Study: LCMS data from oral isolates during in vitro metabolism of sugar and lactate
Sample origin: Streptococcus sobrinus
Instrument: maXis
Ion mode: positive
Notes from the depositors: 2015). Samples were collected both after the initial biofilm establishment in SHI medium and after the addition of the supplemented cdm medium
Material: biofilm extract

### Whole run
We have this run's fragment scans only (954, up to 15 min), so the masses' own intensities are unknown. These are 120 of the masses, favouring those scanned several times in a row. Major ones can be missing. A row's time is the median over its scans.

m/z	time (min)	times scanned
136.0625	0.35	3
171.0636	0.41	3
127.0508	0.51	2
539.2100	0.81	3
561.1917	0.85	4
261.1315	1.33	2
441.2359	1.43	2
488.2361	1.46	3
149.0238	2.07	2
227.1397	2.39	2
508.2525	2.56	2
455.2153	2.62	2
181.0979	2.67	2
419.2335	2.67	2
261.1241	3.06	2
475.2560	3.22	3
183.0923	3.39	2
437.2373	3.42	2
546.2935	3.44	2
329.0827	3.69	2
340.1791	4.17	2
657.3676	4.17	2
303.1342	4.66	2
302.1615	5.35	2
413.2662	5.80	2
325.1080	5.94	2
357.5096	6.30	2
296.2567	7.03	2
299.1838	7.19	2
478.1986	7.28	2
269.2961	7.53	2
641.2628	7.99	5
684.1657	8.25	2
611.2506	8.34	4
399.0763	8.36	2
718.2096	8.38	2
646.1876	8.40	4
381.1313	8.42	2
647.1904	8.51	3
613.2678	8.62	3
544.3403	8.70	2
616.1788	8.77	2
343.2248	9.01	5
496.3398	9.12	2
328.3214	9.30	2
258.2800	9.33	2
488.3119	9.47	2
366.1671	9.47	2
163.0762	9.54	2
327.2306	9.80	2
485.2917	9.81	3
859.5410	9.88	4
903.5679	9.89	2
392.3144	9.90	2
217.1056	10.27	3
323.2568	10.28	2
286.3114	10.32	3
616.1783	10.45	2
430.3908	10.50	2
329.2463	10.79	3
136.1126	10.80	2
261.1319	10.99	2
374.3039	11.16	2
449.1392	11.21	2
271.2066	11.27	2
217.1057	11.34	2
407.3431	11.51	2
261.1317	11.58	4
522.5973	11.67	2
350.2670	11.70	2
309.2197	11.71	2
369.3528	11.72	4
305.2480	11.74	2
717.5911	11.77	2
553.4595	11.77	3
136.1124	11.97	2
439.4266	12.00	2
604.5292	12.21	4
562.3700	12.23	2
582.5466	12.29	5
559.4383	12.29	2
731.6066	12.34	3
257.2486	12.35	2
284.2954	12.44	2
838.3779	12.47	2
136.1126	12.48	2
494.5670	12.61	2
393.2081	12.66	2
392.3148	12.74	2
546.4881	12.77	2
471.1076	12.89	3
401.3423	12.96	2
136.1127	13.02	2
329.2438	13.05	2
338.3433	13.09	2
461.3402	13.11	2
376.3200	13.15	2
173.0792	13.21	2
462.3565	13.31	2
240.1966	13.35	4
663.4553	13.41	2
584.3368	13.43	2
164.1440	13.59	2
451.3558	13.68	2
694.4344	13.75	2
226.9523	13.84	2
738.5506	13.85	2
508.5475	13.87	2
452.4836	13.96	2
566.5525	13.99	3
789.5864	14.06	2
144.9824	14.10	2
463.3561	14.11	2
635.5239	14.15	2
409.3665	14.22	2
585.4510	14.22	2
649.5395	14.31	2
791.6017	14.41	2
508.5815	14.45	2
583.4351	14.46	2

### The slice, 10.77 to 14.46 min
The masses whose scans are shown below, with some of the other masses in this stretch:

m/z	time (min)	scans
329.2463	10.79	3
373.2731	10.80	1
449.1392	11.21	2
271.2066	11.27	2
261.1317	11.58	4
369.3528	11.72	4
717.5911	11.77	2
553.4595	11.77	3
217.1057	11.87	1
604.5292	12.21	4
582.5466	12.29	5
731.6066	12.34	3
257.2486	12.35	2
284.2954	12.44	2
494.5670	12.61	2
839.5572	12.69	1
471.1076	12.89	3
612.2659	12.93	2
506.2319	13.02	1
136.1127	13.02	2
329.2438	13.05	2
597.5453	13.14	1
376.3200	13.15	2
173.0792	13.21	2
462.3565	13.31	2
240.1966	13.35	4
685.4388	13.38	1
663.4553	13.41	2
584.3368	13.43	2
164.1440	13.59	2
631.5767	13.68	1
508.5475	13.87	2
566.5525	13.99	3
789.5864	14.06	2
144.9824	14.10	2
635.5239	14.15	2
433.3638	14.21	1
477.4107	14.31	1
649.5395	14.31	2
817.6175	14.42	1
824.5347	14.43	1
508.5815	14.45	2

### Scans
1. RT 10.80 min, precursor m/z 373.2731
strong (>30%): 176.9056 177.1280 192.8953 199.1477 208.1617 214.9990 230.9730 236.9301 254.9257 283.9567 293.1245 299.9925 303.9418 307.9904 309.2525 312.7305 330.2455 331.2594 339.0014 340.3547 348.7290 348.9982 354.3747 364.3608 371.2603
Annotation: Ion formula probably C22H38NaO3+. This ion alone may not settle the call. Some main peaks are unassigned, so the spectrum may be mixed.

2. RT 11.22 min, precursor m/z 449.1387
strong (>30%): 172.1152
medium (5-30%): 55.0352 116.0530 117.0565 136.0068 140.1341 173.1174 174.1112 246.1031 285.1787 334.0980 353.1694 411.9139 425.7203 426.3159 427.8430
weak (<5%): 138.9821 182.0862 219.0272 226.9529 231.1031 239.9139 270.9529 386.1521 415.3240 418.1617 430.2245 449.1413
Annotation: Tentative formulas, best first: C21H25N2O7S+, score 0.13.

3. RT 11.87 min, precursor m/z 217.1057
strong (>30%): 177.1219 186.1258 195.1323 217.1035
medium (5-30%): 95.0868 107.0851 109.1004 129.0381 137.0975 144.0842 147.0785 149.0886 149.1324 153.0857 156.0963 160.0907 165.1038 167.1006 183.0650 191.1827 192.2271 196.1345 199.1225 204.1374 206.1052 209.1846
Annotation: Not annotated.

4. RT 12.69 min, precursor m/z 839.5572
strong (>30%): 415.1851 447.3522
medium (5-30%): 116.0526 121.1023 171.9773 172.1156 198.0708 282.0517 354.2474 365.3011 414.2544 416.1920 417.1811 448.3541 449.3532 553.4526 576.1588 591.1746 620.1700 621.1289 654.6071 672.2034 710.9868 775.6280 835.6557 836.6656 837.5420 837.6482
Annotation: Ion formula probably C48H81NaO8P+. This ion alone may not settle the call.

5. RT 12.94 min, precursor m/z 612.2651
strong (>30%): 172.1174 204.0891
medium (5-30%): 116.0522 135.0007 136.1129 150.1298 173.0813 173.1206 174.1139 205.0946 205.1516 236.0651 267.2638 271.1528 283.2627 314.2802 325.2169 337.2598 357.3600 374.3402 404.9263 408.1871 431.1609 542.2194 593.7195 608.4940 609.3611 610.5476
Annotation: By mass alone: 136.1129 C9H14N+.

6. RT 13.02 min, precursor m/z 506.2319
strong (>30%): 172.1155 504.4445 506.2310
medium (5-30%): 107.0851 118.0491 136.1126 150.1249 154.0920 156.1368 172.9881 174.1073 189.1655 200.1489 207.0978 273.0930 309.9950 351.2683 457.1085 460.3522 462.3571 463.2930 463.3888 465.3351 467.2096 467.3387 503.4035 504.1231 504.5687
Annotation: By mass alone: 136.1126 C9H14N+, 118.0491 C4H8NO3+.

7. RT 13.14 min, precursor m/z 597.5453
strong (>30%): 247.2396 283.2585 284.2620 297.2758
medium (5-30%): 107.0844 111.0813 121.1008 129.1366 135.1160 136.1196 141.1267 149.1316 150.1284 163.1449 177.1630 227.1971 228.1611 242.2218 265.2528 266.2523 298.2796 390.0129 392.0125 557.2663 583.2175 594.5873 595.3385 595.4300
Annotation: Ion formula probably C37H73O5+. Some main peaks are unassigned, so the spectrum may be mixed.

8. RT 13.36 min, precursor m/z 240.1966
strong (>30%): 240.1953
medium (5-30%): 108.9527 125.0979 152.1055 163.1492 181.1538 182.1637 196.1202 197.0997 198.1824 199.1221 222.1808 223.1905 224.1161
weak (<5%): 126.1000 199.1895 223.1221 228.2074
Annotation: Ion formula probably C14H26NO2+. A better scan would help confirm this.

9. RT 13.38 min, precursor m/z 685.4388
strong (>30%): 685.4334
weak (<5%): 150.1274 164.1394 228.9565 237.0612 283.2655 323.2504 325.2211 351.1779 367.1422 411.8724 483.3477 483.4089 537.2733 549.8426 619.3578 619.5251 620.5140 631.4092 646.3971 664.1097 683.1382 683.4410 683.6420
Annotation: The ion is C42H63NaO4P+. This ion alone may not settle the call.

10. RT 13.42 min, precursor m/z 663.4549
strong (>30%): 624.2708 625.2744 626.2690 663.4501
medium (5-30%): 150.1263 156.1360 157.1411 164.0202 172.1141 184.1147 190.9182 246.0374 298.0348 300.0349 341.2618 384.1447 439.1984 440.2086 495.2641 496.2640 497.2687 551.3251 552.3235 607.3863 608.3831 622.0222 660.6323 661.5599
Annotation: The ion is C42H64O4P+. A better scan would help confirm this. Some main peaks are unassigned, so the spectrum may be mixed.

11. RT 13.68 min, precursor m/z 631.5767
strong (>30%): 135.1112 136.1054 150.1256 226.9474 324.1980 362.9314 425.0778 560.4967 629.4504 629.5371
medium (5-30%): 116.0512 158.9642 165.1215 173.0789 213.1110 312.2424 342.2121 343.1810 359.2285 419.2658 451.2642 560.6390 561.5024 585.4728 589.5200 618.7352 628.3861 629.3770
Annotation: By mass alone: 165.1215 C6H17N2O3+, 135.1112 C5H15N2O2+.

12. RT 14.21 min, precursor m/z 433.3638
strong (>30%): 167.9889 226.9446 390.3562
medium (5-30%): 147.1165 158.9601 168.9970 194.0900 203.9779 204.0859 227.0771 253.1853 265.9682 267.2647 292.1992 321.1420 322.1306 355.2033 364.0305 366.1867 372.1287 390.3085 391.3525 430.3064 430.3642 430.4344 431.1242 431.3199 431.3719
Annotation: Losses from the precursor: C2H2O to 391.3525, HNCO to 390.3562.

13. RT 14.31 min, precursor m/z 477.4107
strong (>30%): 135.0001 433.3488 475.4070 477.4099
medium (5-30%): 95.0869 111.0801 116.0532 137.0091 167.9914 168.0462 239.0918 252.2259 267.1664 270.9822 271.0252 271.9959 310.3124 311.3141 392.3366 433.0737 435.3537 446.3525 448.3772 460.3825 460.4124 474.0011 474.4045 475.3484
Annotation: Losses from the precursor: NH3 to 460.3825. By mass alone: 95.0869 C7H11+.

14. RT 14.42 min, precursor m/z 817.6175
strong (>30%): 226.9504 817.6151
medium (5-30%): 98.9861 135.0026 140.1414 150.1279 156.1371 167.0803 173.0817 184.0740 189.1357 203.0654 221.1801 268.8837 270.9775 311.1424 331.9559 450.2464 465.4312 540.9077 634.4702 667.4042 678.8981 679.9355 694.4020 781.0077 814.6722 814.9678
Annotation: By mass alone: 150.1279 C10H16N+, 140.1414 C9H18N+.

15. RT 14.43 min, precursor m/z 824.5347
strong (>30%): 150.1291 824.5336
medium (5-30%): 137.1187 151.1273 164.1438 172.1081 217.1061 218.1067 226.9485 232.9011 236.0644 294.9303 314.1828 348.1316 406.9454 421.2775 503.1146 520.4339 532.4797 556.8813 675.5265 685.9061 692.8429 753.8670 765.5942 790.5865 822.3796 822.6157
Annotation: By mass alone: 164.1438 C11H18N+, 150.1291 C10H16N+.

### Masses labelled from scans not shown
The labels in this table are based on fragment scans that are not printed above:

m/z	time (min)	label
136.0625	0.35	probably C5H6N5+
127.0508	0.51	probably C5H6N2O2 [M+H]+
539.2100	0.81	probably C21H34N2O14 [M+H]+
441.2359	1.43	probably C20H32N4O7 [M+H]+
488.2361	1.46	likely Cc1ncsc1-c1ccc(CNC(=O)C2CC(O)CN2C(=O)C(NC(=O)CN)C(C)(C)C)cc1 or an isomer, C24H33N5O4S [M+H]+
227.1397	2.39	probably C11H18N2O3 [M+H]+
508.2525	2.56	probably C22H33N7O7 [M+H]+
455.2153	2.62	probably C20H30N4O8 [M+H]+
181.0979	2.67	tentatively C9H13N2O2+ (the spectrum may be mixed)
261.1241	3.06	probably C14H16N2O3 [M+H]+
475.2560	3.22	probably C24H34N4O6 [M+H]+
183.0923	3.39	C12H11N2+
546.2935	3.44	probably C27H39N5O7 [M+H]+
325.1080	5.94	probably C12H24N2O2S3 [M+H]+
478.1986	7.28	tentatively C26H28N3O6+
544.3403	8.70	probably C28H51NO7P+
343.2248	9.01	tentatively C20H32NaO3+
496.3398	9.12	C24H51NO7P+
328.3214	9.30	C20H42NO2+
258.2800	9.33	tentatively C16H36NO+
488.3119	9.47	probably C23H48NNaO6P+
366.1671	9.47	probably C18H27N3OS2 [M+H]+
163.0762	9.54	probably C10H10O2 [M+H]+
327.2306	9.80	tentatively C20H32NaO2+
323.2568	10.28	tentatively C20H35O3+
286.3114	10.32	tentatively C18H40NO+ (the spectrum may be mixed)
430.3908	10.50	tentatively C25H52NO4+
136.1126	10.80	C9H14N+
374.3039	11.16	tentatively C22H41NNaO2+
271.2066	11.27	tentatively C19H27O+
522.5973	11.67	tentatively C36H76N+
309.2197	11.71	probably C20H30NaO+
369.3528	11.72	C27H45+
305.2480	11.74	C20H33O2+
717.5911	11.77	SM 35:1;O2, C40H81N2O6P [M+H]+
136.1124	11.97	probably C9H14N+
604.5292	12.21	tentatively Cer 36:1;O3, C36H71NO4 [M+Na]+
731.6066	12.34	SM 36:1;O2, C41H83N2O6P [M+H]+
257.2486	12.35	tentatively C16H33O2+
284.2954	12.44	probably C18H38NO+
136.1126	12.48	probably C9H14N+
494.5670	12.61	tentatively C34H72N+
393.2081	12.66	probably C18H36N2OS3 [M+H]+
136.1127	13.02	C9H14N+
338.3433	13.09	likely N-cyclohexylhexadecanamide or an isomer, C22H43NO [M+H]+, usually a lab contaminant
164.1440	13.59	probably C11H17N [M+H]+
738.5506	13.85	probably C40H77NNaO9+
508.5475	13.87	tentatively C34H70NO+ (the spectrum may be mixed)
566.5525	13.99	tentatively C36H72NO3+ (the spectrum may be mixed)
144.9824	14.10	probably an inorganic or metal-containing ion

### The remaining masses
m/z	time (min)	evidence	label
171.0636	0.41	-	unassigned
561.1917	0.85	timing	probably [M+Na]+ of the molecule that gives 539.2100 (C21H34N2O14)
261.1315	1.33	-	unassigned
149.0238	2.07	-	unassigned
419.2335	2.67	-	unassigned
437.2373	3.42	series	probably an ethoxylated polymer, in a series 44.026 Da apart in neutral mass
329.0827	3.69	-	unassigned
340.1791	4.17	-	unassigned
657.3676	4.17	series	probably an ethoxylated polymer, in a series 44.026 Da apart in neutral mass
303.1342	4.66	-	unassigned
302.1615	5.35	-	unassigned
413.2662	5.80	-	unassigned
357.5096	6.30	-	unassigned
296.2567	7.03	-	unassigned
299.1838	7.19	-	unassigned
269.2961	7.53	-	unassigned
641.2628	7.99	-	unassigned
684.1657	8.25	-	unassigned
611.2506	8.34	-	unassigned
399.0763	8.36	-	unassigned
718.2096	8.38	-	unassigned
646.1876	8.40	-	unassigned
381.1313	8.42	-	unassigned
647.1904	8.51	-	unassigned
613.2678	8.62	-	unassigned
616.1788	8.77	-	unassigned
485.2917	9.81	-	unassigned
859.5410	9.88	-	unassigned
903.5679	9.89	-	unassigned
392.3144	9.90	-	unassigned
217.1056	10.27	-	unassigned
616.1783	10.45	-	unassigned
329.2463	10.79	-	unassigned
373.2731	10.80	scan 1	tentatively C22H38NaO3+ (the spectrum may be mixed)
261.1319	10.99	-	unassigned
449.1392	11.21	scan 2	unassigned
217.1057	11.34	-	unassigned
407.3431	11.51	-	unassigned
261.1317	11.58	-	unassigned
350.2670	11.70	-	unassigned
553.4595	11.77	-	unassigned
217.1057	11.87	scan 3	unassigned
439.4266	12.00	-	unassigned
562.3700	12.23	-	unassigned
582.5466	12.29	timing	probably [M+H]+ of the molecule that gives 604.5292 (tentatively Cer 36:1;O3)
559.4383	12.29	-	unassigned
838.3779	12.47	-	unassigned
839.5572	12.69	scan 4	tentatively C48H81NaO8P+
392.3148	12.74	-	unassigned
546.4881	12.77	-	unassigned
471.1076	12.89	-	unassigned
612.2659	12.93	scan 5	unassigned
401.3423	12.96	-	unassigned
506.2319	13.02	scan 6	unassigned
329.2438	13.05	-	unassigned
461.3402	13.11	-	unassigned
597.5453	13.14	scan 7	tentatively C37H73O5+ (the spectrum may be mixed)
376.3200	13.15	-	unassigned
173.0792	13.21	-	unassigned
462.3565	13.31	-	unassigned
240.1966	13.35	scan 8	tentatively C14H26NO2+
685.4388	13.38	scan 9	probably C42H63NaO4P+
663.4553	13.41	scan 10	probably C42H64O4P+ (the spectrum may be mixed)
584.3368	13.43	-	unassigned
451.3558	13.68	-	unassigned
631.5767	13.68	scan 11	unassigned
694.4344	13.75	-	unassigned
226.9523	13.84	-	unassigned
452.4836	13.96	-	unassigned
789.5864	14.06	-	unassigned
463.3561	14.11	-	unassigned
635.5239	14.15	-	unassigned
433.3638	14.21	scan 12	unassigned
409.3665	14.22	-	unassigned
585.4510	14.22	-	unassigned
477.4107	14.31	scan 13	unassigned
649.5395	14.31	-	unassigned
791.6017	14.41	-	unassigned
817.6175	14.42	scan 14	unassigned
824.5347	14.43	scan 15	unassigned
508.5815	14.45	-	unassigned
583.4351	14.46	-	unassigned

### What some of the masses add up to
- At 0.81 min, 2 masses probably come from one molecule, C21H34N2O14: 539.2100 [M+H]+ and 561.1917 [M+Na]+.
- At 12.21 min, 2 masses probably come from one molecule, tentatively Cer 36:1;O3 (C36H71NO4): 604.5292 [M+Na]+ and 582.5466 [M+H]+.